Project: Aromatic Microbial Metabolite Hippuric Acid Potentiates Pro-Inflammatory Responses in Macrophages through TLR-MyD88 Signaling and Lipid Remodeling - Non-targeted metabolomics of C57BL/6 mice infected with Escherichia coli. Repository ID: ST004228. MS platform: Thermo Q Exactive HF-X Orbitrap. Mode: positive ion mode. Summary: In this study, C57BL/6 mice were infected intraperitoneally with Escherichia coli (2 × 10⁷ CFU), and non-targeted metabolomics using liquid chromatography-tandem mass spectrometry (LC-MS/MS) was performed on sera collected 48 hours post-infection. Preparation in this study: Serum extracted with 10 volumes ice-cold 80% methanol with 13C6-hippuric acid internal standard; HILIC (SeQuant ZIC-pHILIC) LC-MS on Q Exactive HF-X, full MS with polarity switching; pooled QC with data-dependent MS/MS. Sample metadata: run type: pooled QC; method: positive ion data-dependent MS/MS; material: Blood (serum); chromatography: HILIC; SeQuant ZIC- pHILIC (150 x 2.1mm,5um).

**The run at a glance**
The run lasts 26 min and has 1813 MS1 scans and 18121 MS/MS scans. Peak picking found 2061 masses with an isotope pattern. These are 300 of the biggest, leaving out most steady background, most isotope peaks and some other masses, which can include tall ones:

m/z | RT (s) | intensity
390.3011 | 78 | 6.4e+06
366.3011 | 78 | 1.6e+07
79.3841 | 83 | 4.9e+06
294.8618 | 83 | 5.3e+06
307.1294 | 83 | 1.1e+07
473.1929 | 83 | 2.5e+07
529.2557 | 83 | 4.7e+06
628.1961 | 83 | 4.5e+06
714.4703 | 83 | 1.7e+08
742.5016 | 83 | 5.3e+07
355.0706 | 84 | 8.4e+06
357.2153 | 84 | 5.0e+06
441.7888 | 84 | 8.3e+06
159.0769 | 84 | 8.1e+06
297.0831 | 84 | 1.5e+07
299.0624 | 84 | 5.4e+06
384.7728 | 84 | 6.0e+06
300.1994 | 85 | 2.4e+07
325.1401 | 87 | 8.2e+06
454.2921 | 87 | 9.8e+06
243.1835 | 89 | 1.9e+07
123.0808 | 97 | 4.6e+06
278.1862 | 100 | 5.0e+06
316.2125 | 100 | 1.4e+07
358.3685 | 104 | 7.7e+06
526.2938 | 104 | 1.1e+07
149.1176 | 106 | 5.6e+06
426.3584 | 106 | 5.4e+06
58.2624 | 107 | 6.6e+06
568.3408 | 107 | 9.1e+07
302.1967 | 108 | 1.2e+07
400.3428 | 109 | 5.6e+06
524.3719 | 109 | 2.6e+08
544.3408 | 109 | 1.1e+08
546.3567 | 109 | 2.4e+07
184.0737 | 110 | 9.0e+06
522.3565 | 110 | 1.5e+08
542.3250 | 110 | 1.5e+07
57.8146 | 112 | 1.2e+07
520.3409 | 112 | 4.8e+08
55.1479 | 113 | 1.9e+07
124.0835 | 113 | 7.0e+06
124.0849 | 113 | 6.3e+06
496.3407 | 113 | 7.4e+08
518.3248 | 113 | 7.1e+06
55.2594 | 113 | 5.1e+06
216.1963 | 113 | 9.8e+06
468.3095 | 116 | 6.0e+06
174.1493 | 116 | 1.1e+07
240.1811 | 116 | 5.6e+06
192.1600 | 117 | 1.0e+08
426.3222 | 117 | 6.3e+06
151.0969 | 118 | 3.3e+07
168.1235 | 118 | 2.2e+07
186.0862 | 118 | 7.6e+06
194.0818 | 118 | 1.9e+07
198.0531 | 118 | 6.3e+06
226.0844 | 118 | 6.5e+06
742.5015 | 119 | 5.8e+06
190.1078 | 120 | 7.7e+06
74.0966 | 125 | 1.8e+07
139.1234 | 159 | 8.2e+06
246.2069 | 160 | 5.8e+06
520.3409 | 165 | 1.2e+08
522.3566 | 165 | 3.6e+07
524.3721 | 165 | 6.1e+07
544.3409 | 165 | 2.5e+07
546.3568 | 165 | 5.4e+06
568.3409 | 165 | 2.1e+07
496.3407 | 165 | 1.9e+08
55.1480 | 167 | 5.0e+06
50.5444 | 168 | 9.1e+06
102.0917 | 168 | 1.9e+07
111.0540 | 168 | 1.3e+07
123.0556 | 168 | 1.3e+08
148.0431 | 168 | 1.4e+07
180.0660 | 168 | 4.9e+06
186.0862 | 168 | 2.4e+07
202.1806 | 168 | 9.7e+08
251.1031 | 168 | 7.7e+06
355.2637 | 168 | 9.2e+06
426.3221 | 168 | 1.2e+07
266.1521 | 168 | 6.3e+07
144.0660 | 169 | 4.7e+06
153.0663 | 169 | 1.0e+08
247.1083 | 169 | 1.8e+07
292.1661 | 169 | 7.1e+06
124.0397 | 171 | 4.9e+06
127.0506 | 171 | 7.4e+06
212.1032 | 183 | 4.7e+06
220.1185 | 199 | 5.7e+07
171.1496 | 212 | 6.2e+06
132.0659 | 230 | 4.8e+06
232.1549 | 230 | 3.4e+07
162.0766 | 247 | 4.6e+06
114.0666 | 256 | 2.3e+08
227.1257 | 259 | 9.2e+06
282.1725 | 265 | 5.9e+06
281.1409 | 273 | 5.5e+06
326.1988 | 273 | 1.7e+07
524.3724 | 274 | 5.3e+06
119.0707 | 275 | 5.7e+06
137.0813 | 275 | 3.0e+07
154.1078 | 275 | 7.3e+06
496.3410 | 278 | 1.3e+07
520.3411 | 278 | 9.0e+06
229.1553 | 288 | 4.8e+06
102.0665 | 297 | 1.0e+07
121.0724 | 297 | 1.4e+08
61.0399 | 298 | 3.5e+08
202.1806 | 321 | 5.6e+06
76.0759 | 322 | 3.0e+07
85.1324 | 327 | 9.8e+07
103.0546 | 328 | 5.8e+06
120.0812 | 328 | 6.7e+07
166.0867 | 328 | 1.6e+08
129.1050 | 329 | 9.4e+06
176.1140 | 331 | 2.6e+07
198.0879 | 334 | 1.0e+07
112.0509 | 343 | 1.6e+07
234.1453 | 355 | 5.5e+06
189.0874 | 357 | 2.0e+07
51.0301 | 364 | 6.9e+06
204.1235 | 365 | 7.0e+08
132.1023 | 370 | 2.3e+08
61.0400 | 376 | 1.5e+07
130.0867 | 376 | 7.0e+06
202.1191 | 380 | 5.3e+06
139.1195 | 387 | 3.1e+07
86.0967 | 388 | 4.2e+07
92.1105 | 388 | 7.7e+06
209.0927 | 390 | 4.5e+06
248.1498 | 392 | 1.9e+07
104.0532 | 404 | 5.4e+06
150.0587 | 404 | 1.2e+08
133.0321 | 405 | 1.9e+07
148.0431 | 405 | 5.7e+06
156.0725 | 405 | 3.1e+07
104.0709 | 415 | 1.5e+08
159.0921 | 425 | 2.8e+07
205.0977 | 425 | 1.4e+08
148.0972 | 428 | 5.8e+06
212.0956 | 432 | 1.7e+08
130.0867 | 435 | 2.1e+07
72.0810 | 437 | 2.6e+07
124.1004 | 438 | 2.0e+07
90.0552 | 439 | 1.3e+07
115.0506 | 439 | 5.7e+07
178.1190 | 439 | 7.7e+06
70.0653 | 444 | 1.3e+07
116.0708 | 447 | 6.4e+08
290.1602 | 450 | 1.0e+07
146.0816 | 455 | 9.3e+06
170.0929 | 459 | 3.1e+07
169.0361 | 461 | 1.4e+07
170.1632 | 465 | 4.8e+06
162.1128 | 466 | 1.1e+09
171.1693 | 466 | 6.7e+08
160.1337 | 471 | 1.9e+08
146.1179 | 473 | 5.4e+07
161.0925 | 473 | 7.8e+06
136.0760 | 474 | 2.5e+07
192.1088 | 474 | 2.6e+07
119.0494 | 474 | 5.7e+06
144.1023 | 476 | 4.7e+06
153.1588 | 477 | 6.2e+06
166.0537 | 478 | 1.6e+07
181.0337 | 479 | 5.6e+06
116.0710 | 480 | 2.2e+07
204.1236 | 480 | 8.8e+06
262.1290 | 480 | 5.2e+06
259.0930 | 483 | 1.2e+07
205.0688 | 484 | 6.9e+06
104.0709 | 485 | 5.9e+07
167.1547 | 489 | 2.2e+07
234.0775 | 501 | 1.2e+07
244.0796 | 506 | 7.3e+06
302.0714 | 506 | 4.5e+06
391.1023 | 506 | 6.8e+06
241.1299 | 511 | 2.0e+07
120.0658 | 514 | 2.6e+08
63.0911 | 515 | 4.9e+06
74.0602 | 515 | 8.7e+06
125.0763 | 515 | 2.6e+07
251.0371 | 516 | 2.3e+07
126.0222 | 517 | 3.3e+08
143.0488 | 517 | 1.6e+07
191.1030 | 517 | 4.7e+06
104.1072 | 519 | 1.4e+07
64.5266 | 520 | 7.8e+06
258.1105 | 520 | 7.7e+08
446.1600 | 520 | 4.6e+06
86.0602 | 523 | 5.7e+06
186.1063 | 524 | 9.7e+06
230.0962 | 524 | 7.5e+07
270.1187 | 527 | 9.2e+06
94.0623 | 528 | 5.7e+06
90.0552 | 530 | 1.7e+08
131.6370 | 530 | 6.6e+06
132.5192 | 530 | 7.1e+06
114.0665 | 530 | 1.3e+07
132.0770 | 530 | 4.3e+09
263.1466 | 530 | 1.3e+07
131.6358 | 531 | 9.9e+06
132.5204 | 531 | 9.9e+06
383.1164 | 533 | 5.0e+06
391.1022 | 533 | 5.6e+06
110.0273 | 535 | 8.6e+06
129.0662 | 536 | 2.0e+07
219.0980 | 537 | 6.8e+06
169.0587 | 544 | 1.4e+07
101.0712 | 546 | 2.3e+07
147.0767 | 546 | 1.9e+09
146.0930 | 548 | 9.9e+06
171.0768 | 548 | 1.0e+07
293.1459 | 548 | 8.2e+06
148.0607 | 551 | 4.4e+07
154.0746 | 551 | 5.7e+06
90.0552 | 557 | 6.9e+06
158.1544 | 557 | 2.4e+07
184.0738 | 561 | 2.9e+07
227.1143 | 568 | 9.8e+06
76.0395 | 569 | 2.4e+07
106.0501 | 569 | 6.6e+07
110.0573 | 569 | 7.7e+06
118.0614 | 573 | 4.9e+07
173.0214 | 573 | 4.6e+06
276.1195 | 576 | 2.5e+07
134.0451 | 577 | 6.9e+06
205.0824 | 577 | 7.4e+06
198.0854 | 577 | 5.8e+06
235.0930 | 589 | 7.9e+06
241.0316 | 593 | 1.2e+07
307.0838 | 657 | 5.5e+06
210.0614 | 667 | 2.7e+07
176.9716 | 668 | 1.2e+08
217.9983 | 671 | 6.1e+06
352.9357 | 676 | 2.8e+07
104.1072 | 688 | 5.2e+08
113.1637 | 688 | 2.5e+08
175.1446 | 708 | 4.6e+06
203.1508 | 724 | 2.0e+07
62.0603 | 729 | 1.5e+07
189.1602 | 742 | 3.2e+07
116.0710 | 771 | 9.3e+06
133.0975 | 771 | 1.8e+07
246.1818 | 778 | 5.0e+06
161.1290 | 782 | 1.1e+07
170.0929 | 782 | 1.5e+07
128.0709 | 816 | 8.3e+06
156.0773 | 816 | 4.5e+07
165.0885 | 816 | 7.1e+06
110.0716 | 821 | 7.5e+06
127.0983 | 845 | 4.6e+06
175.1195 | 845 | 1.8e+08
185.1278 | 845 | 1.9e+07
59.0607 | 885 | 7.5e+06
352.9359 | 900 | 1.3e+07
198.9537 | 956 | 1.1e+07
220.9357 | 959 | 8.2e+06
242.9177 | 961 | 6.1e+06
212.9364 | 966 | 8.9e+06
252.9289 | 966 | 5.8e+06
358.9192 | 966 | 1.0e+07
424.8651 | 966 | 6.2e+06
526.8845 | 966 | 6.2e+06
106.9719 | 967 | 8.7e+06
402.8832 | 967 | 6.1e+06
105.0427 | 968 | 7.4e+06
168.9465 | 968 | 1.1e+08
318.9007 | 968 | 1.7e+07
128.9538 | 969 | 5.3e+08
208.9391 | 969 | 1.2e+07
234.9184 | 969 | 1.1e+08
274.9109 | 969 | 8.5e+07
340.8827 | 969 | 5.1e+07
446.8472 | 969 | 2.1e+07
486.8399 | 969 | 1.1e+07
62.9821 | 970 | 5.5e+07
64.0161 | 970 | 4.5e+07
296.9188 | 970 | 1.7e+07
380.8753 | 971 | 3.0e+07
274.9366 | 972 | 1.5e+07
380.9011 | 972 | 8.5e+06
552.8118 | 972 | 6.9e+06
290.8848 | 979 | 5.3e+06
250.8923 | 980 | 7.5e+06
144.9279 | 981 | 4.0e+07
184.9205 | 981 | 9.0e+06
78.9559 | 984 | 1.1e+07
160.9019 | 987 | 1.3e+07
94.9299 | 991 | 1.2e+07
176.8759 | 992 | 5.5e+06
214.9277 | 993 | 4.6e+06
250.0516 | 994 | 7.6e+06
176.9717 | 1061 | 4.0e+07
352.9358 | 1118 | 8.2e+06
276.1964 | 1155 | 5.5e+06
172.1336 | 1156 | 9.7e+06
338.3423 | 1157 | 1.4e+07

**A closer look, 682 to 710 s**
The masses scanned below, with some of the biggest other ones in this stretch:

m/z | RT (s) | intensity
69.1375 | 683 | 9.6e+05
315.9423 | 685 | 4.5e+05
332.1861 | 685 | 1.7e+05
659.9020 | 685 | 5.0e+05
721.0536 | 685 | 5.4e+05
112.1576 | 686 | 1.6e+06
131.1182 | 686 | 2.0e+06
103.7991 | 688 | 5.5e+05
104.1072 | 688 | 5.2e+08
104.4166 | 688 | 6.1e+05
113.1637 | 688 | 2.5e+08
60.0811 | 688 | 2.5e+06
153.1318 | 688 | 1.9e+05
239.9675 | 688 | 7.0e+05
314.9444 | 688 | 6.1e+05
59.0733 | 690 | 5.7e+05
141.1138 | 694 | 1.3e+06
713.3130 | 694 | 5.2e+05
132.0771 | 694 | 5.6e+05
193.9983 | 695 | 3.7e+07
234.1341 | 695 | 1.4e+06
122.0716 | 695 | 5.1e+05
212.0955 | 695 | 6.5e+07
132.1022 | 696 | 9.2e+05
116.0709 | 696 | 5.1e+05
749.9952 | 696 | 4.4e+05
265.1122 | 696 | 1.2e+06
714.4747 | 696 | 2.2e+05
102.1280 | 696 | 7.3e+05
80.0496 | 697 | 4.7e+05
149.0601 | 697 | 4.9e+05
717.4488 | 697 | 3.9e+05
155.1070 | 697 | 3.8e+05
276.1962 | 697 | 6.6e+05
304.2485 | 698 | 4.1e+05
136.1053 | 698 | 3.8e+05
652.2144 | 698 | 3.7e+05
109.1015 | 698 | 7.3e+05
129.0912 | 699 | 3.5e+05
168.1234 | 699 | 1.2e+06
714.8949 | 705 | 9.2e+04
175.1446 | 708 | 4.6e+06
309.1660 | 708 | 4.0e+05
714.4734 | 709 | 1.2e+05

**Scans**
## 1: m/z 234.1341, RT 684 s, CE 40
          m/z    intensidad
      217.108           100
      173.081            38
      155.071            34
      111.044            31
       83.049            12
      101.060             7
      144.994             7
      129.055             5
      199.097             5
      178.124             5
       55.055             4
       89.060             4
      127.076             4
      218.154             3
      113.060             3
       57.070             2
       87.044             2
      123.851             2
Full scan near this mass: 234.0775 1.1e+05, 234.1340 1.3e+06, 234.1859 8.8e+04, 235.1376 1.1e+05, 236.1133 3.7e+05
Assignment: Ion formula C10H20NO5+; adduct and structure open.
Fragment ions:
m/z 217.108 C10H17O5+ loss of NH3
m/z 199.097 C10H15O4+ loss of H2O + NH3
m/z 173.081 C8H13O4+ loss of C2H7NO
m/z 155.071 C8H11O3+
m/z 129.055 C6H9O3+
m/z 111.044 C6H7O2+
m/z 101.060 C5H9O2+
m/z 89.060 C4H9O2+
m/z 83.049 C5H7O+
m/z 55.055 C4H7+

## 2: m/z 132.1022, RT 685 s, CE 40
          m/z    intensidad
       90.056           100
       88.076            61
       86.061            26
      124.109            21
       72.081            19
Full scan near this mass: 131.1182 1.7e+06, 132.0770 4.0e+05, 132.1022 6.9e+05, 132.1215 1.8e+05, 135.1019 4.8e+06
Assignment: Likely formula C6H13NO2 ([M+H]+, ion C6H14NO2+).
Fragment ions:
m/z 90.056 C3H8NO2+ loss of C3H6
m/z 88.076 C4H10NO+ loss of C2H4O
m/z 86.061 C4H8NO+ loss of C2H6O
m/z 72.081 C4H10N+ loss of C2H4O2
Chance of each structure for C6H14NO2 [M]+:
2-methyl-2-propan-2-yl-1,3,2-dioxazolidin-2-ium, CC(C)[N+]1(C)OCCO1 (0.08)
2-hydroxy-4,4-dimethylmorpholin-4-ium, C[N+]1(C)CCOC(O)C1 (0.03)
none of these (0.89)

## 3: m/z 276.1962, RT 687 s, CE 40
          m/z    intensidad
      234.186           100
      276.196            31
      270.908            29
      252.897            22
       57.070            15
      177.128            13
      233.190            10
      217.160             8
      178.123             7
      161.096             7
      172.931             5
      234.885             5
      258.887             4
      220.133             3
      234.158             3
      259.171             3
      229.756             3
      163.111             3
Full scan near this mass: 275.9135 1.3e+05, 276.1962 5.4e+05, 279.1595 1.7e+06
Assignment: Ion formula C17H26NO2+; adduct and structure open.
Fragment ions:
m/z 276.196 precursor
m/z 234.186 C15H24NO+ loss of C2H2O
m/z 233.190 C16H25O+ loss of HNCO
m/z 217.160 C15H21O+ loss of C2H5NO
m/z 178.123 C11H16NO+ loss of C6H10O
m/z 177.128 C12H17O+ loss of C5H9NO
m/z 161.096 C11H13O+
m/z 57.070 C4H9+
Chance of each structure for C17H25NO2 [M+H]+:
CC(C)(C)c1cc(C2CC(=O)N2)cc(C(C)(C)C)c1O (in silico) (0.10)
3-(3,5-ditert-butyl-2-hydroxyphenyl)prop-2-enamide, CC(C)(C)c1cc(C=CC(N)=O)c(O)c(C(C)(C)C)c1 (0.03)
none of these (0.87)

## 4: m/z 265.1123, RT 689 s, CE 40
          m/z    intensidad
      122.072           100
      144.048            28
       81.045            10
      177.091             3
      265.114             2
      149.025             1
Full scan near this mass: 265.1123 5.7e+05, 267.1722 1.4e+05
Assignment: Ion formula C12H17N4OS+; adduct and structure open.
Fragment ions:
m/z 265.114 precursor
m/z 144.048 C6H10NOS+
m/z 122.072 C6H8N3+
m/z 81.045 C4H5N2+

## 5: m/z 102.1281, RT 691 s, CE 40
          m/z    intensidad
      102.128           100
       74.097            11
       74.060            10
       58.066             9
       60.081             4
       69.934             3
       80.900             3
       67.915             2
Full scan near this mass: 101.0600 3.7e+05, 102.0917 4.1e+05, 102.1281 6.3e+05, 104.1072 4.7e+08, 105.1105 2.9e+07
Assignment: Precursor loses C2H4 to 74.097, C3H6 to 60.081. By mass alone: 74.097 C4H12N+, 60.081 C3H10N+, 58.066 C3H8N+. The spectrum may be mixed.

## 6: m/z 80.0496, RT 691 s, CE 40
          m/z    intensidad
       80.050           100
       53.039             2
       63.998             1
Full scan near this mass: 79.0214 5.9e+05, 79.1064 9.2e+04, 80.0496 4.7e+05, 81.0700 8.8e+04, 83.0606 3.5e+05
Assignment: Ion formula C5H6N+; adduct and structure open.
Fragment ions:
m/z 80.050 precursor
m/z 53.039 C4H5+ loss of HCN

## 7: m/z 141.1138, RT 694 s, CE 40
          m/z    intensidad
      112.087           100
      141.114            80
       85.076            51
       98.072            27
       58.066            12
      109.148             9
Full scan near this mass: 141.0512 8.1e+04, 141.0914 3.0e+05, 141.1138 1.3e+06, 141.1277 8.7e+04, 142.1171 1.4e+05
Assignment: [M+H]+ of C6H12N4; probably Methenamine, C1N2CN3CN1CN(C2)C3 or a near isomer.
Fragment ions:
m/z 141.114 precursor
m/z 112.087 C5H10N3+ loss of CH3N
m/z 98.072 C4H8N3+ loss of C2H5N
m/z 85.076 C4H9N2+ loss of C2H4N2
m/z 58.066 C3H8N+ loss of C3H5N3
Chance of each structure for C6H12N4 [M+H]+:
Methenamine, C1N2CN3CN1CN(C2)C3 (0.45)
none of these (0.55)

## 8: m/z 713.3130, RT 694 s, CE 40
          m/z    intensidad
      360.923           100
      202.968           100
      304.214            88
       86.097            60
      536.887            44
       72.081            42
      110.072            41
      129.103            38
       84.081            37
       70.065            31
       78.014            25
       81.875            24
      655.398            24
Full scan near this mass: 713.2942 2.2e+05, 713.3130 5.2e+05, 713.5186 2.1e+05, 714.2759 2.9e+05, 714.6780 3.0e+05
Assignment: By mass alone: 129.103 C6H13N2O+, 110.072 C5H8N3+, 86.097 C5H12N+, 84.081 C5H10N+, 72.081 C4H10N+, 70.065 C4H8N+. The spectrum may be mixed.

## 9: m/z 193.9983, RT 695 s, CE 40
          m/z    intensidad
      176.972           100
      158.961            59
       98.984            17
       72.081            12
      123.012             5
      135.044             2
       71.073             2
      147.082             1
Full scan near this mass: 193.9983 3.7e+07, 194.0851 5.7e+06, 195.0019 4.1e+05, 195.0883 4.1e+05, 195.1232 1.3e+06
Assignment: Likely Medronic acid, O=P(O)(O)CP(=O)(O)O (CH6O6P2, [M+NH4]+). Class: Organic phosphonic acids and derivatives.
Fragment ions:
m/z 176.972 CH7O6P2+ loss of NH3
m/z 158.961 CH5O5P2+ loss of H2O + NH3
Chance of each structure for CH6O6P2 [M+NH4]+:
Medronic acid, O=P(O)(O)CP(=O)(O)O (0.80)
none of these (0.20)

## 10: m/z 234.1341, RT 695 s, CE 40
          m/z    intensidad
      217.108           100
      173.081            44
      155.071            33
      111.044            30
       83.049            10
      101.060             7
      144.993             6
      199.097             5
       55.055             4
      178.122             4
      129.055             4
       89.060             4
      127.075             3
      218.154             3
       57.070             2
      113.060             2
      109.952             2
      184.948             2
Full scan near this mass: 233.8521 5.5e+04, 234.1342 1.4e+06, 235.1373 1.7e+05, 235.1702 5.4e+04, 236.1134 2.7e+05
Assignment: Ion formula C10H20NO5+; adduct and structure open.
Fragment ions:
m/z 217.108 C10H17O5+ loss of NH3
m/z 199.097 C10H15O4+ loss of H2O + NH3
m/z 173.081 C8H13O4+ loss of C2H7NO
m/z 155.071 C8H11O3+
m/z 111.044 C6H7O2+
m/z 101.060 C5H9O2+
m/z 83.049 C5H7O+
m/z 55.055 C4H7+

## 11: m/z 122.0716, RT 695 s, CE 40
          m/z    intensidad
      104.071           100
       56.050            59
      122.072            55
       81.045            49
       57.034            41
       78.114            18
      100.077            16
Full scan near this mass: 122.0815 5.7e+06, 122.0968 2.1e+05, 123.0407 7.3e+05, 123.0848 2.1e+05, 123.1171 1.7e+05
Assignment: By mass alone: 81.045 C4H5N2+, 57.034 C3H5O+. The spectrum may be mixed.

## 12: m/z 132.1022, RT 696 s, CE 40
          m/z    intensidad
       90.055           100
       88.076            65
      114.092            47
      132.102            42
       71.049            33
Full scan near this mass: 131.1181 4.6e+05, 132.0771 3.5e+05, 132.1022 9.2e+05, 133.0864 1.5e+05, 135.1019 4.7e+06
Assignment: Likely formula C6H13NO2 ([M+H]+, ion C6H14NO2+).
Fragment ions:
m/z 132.102 precursor
m/z 114.092 C6H12NO+ loss of H2O
m/z 90.055 C3H8NO2+ loss of C3H6
m/z 88.076 C4H10NO+ loss of C2H4O
m/z 71.049 C4H7O+ loss of C2H7NO
Chance of each structure for C6H13NO2 [M+H]+:
4-(2-Hydroxyethyl)morpholine, OCCN1CCOCC1 (0.11)
none of these (0.89)

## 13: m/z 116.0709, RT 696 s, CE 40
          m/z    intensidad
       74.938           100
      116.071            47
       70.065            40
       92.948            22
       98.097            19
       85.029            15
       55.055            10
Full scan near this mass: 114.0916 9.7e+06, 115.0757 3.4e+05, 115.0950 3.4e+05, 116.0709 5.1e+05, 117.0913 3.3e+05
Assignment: Ion formula C5H10NO2+; adduct and structure open.

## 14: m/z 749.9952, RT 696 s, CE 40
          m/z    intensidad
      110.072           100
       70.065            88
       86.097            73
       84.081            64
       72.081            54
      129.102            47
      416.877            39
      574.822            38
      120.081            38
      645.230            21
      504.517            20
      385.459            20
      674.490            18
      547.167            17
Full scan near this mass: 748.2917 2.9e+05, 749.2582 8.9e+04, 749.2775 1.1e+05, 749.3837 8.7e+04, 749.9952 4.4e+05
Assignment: By mass alone: 129.102 C6H13N2O+, 120.081 C8H10N+, 110.072 C5H8N3+, 86.097 C5H12N+, 84.081 C5H10N+, 72.081 C4H10N+, 70.065 C4H8N+.

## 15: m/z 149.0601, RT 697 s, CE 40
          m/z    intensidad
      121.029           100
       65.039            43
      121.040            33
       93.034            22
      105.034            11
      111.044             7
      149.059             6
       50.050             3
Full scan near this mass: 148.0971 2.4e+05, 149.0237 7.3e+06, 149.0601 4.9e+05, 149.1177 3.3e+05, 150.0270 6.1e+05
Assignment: Ion formula C9H9O2+; adduct and structure open.
Fragment ions:
m/z 149.059 precursor
m/z 121.029 C7H5O2+ loss of C2H4
m/z 111.044 C6H7O2+ loss of C3H2
m/z 105.034 C7H5O+ loss of C2H4O
m/z 93.034 C6H5O+ loss of C3H4O
m/z 65.039 C5H5+ loss of C4H4O2
Chance of each structure for C9H10O3 [M+H-H2O]+:
Ethyl salicylate, CCOC(=O)c1ccccc1O (0.20)
2-Ethoxybenzoic acid, CCOc1ccccc1C(=O)O (0.03)
none of these (0.77)

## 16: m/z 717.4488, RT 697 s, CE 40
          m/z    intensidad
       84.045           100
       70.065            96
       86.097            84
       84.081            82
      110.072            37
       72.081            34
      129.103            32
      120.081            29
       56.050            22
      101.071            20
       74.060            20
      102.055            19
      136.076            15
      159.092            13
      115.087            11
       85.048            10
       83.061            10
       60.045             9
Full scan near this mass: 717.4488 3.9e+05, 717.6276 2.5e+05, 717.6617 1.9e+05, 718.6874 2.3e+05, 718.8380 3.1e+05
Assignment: By mass alone: 159.092 C10H11N2+, 136.076 C8H10NO+, 129.103 C6H13N2O+, 120.081 C8H10N+, 115.087 C5H11N2O+, 110.072 C5H8N3+, 102.055 C4H8NO2+, 101.071 C4H9N2O+, 86.097 C5H12N+, 84.081 C5H10N+, 84.045 C4H6NO+, 83.061 C4H7N2+, 74.060 C3H8NO+, 72.081 C4H10N+, 70.065 C4H8N+, 60.045 C2H6NO+, 56.050 C3H6N+. Tentative formulas, best first: C43H61N2O7+, score 0.15. The spectrum may be mixed.

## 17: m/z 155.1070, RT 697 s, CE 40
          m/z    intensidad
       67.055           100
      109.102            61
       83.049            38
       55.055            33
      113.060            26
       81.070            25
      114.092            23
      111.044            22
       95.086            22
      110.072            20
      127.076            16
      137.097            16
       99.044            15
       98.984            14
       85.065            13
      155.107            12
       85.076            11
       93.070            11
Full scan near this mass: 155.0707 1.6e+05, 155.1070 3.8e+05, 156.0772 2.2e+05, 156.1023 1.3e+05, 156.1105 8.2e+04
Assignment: Ion formula C9H15O2+; adduct and structure open.
Fragment ions:
m/z 155.107 precursor
m/z 137.097 C9H13O+ loss of H2O
m/z 127.076 C7H11O2+ loss of C2H4
m/z 113.060 C6H9O2+ loss of C3H6
m/z 111.044 C6H7O2+ loss of C3H8
m/z 109.102 C8H13+ loss of CH2O2
m/z 99.044 C5H7O2+ loss of C4H8
m/z 95.086 C7H11+ loss of C2H4O2
m/z 93.070 C7H9+ loss of C2H6O2
m/z 85.065 C5H9O+ loss of C4H6O
m/z 83.049 C5H7O+ loss of C4H8O
m/z 81.070 C6H9+ loss of C3H6O2
m/z 67.055 C5H7+ loss of C4H8O2
m/z 55.055 C4H7+

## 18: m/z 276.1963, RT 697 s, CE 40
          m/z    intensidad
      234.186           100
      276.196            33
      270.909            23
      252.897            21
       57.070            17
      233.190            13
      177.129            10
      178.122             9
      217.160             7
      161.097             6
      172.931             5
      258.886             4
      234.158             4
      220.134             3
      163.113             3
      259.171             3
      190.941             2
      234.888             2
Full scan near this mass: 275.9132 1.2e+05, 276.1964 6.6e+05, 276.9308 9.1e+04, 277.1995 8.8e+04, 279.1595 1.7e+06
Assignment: Ion formula C17H26NO2+; adduct and structure open.
Fragment ions:
m/z 276.196 precursor
m/z 234.186 C15H24NO+ loss of C2H2O
m/z 233.190 C16H25O+ loss of HNCO
m/z 217.160 C15H21O+ loss of C2H5NO
m/z 178.122 C11H16NO+ loss of C6H10O
m/z 161.097 C11H13O+
m/z 57.070 C4H9+
Chance of each structure for C17H25NO2 [M+H]+:
CC(C)(C)c1cc(C2CC(=O)N2)cc(C(C)(C)C)c1O (in silico) (0.10)
3-(3,5-ditert-butyl-2-hydroxyphenyl)prop-2-enamide, CC(C)(C)c1cc(C=CC(N)=O)c(O)c(C(C)(C)C)c1 (0.03)
none of these (0.87)

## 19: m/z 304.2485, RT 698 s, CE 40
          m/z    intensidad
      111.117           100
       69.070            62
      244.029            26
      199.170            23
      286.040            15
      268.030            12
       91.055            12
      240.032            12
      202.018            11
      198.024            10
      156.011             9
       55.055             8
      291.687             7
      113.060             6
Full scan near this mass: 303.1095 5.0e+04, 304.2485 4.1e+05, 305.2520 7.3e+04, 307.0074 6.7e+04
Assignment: [M+NH4]+ of C16H30O4; probably 2,2,4-Trimethyl-1,3-pentadienol diisobutyrate, CC(C)C(=O)OCC(C)(C)C(OC(=O)C(C)C)C(C)C or a near isomer.
Fragment ions:
m/z 199.170 C12H23O2+
m/z 113.060 C6H9O2+
m/z 111.117 C8H15+
m/z 91.055 C7H7+
m/z 69.070 C5H9+
m/z 55.055 C4H7+
Chance of each structure for C16H30O4 [M+NH4]+:
2,2,4-Trimethyl-1,3-pentadienol diisobutyrate, CC(C)C(=O)OCC(C)(C)C(OC(=O)C(C)C)C(C)C (0.47)
(3-butanoyloxy-2,2,4-trimethylpentyl) butanoate, CCCC(=O)OCC(C)(C)C(OC(=O)CCC)C(C)C (0.08)
2,4,4-trimethylpentane-1,3-diyl bis(2-methylpropanoate), CC(C)C(=O)OCC(C)C(OC(=O)C(C)C)C(C)(C)C (0.03)
none of these (0.42)

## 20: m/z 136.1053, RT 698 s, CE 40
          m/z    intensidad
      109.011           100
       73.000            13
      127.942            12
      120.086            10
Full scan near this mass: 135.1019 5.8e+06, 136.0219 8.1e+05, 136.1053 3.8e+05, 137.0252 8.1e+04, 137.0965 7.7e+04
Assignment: Ion formula C6H15O3+; adduct and structure open. What was isolated is the M+1 isotope of that ion. The spectrum may be mixed.

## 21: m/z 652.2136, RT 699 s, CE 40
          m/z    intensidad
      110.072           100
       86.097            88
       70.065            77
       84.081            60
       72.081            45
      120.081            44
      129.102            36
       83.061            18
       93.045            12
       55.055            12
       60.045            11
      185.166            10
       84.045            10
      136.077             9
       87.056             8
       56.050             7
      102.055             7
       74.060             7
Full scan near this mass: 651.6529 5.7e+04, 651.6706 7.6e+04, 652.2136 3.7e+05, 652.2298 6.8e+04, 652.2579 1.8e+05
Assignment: By mass alone: 136.077 C8H10NO+, 129.102 C6H13N2O+, 120.081 C8H10N+, 110.072 C5H8N3+, 102.055 C4H8NO2+, 93.045 C5H5N2+, 87.056 C3H7N2O+, 86.097 C5H12N+, 84.081 C5H10N+, 84.045 C4H6NO+, 83.061 C4H7N2+, 74.060 C3H8NO+, 72.081 C4H10N+, 70.065 C4H8N+, 60.045 C2H6NO+, 56.050 C3H6N+, 55.055 C4H7+.

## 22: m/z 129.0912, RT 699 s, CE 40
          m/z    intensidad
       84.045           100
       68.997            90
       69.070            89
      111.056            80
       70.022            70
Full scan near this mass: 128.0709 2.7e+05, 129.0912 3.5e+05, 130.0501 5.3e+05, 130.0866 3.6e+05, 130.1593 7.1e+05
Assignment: Likely formula C7H12O2 ([M+H]+, ion C7H13O2+). The spectrum may be mixed.

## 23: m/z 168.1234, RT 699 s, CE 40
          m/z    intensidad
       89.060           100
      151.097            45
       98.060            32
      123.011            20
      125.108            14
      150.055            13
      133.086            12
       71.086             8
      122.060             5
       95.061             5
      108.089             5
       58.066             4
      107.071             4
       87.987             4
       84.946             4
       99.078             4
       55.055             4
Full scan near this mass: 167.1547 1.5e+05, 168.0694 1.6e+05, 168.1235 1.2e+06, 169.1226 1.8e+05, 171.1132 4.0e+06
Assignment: Ion formula C6H18NO4+; adduct and structure open.
Fragment ions:
m/z 151.097 C6H15O4+ loss of NH3
m/z 133.086 C6H13O3+ loss of H2O + NH3
m/z 107.071 C4H11O3+ loss of C2H7NO
m/z 89.060 C4H9O2+
m/z 71.086 C5H11+

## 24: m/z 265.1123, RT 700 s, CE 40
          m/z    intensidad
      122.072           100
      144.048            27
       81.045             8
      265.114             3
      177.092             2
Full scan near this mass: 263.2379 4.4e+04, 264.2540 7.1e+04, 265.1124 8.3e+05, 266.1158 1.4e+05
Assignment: Ion formula C12H17N4OS+; adduct and structure open. Class: Diazines.
Fragment ions:
m/z 265.114 precursor
m/z 144.048 C6H10NOS+
m/z 122.072 C6H8N3+
m/z 81.045 C4H5N2+

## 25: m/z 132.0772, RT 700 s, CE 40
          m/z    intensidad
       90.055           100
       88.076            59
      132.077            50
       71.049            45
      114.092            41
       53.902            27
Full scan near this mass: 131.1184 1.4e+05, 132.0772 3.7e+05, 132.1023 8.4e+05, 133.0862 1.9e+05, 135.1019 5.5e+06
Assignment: Likely formula C4H9N3O2 ([M+H]+, ion C4H10N3O2+). The spectrum may be mixed.

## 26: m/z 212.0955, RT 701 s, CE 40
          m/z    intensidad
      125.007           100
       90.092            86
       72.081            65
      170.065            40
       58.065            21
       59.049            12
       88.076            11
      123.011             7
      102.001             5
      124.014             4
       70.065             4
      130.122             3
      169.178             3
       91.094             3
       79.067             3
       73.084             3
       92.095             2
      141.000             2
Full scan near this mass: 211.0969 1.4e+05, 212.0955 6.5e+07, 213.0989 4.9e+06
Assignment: Likely formula C7H17NO4S ([M+H]+, ion C7H18NO4S+). Class: Organic sulfonic acids and derivatives.
Fragment ions:
m/z 123.011 C3H7O3S+ loss of C4H11NO
m/z 102.001 C3H4NOS+
m/z 90.092 C4H12NO+
m/z 88.076 C4H10NO+
m/z 72.081 C4H10N+
m/z 59.049 C3H7O+
m/z 58.065 C3H8N+
Chance of each structure for C7H17NO4S [M+H]+:
C[N+](C)(CCO)CCCS(=O)(=O)[O-] (0.36)
CCN(CCO)CCCS(=O)(=O)O (in silico) (0.04)
none of these (0.60)

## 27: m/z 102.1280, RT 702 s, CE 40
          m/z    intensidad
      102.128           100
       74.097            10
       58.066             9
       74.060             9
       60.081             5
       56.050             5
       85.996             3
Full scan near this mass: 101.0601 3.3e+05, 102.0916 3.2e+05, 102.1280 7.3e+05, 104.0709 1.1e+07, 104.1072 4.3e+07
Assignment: Ion formula C6H16N+; adduct and structure open. A better scan would help confirm this.
Fragment ions:
m/z 102.128 precursor
m/z 74.097 C4H12N+ loss of C2H4
m/z 60.081 C3H10N+ loss of C3H6
m/z 58.066 C3H8N+ loss of C3H8

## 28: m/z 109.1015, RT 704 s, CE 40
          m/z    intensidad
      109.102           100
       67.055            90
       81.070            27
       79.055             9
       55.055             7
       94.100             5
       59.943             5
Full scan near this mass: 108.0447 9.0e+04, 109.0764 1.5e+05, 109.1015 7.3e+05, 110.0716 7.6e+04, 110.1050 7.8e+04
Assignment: Ion formula C8H13+; adduct and structure open.
Fragment ions:
m/z 109.102 precursor
m/z 81.070 C6H9+ loss of C2H4
m/z 79.055 C6H7+ loss of C2H6
m/z 67.055 C5H7+ loss of C3H6
m/z 55.055 C4H7+ loss of C4H6

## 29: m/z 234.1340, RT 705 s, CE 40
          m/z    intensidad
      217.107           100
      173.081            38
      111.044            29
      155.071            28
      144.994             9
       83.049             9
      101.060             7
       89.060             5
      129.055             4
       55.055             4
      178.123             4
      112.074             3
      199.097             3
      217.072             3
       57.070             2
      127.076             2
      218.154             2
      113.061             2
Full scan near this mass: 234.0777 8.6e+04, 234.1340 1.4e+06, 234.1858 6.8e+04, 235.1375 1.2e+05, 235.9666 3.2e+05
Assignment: Ion formula C10H20NO5+; adduct and structure open.
Fragment ions:
m/z 217.107 C10H17O5+ loss of NH3
m/z 173.081 C8H13O4+ loss of C2H7NO
m/z 155.071 C8H11O3+
m/z 129.055 C6H9O3+
m/z 111.044 C6H7O2+
m/z 101.060 C5H9O2+
m/z 89.060 C4H9O2+
m/z 83.049 C5H7O+

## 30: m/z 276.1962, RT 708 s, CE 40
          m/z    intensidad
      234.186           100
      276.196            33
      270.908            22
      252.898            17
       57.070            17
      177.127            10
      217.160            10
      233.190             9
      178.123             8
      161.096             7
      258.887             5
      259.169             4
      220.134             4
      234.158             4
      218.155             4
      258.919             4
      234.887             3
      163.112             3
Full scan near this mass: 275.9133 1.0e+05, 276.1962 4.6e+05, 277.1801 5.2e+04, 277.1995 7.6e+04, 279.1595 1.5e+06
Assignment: Ion formula C17H26NO2+; adduct and structure open.
Fragment ions:
m/z 276.196 precursor
m/z 259.169 C17H23O2+ loss of NH3
m/z 234.186 C15H24NO+ loss of C2H2O
m/z 233.190 C16H25O+ loss of HNCO
m/z 220.134 C13H18NO2+ loss of C4H8
m/z 217.160 C15H21O+ loss of C2H5NO
m/z 178.123 C11H16NO+ loss of C6H10O
m/z 177.127 C12H17O+ loss of C5H9NO
m/z 161.096 C11H13O+
m/z 57.070 C4H9+
Chance of each structure for C17H25NO2 [M+H]+:
CC(C)(C)c1cc(C2CC(=O)N2)cc(C(C)(C)C)c1O (in silico) (0.10)
3-(3,5-ditert-butyl-2-hydroxyphenyl)prop-2-enamide, CC(C)(C)c1cc(C=CC(N)=O)c(O)c(C(C)(C)C)c1 (0.03)
none of these (0.87)

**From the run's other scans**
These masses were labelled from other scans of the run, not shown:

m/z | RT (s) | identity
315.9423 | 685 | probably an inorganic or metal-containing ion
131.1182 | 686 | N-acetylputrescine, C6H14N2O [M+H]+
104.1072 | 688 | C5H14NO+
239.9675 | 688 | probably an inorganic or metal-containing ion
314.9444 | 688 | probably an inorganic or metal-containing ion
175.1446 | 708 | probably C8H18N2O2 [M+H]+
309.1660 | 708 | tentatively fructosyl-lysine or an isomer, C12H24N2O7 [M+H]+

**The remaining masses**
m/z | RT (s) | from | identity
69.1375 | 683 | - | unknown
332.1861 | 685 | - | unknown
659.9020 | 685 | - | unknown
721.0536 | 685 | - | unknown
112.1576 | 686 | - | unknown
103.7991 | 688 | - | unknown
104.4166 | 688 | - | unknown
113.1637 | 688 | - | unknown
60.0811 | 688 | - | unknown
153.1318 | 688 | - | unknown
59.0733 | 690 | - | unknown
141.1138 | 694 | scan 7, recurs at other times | likely Methenamine or an isomer, C6H12N4 [M+H]+, usually a lab contaminant (perhaps background, or a peak's tail)
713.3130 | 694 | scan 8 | unknown
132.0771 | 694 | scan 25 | probably C4H9N3O2 [M+H]+ (the spectrum may be mixed)
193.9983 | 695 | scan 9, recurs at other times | likely Medronic acid, CH6O6P2 [M+NH4]+ (perhaps background, or a peak's tail)
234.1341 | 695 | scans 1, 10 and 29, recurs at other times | C10H20NO5+ (perhaps background, or a peak's tail)
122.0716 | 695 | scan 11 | unknown
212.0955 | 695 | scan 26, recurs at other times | probably C7H17NO4S [M+H]+ (perhaps background, or a peak's tail)
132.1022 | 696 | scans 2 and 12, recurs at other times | probably C6H13NO2 [M+H]+ (perhaps background, or a peak's tail)
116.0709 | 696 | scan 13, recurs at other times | probably C5H10NO2+ (perhaps background, or a peak's tail)
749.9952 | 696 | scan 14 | unknown
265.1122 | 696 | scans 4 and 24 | C12H17N4OS+
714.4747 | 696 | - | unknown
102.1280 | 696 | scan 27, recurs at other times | probably C6H16N+ (perhaps background, or a peak's tail)
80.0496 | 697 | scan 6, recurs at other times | C5H6N+ (perhaps background, or a peak's tail)
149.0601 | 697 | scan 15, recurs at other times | C9H9O2+ (perhaps background, or a peak's tail)
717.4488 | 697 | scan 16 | unknown
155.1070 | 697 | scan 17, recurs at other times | C9H15O2+ (perhaps background, or a peak's tail)
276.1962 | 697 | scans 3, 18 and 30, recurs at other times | C17H26NO2+ (perhaps background, or a peak's tail)
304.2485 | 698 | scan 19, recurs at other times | likely 2,2,4-Trimethyl-1,3-pentadienol diisobutyrate or an isomer, C16H30O4 [M+NH4]+, usually a lab contaminant (perhaps background, or a peak's tail)
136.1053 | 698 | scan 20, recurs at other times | perhaps an isotope peak of C6H15O3+ (perhaps background, or a peak's tail)
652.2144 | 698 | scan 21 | unknown
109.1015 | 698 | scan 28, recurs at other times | C8H13+ (perhaps background, or a peak's tail)
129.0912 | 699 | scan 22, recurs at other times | probably C7H12O2 [M+H]+ (the spectrum may be mixed) (perhaps background, or a peak's tail)
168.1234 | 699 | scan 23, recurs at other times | C6H18NO4+ (perhaps background, or a peak's tail)
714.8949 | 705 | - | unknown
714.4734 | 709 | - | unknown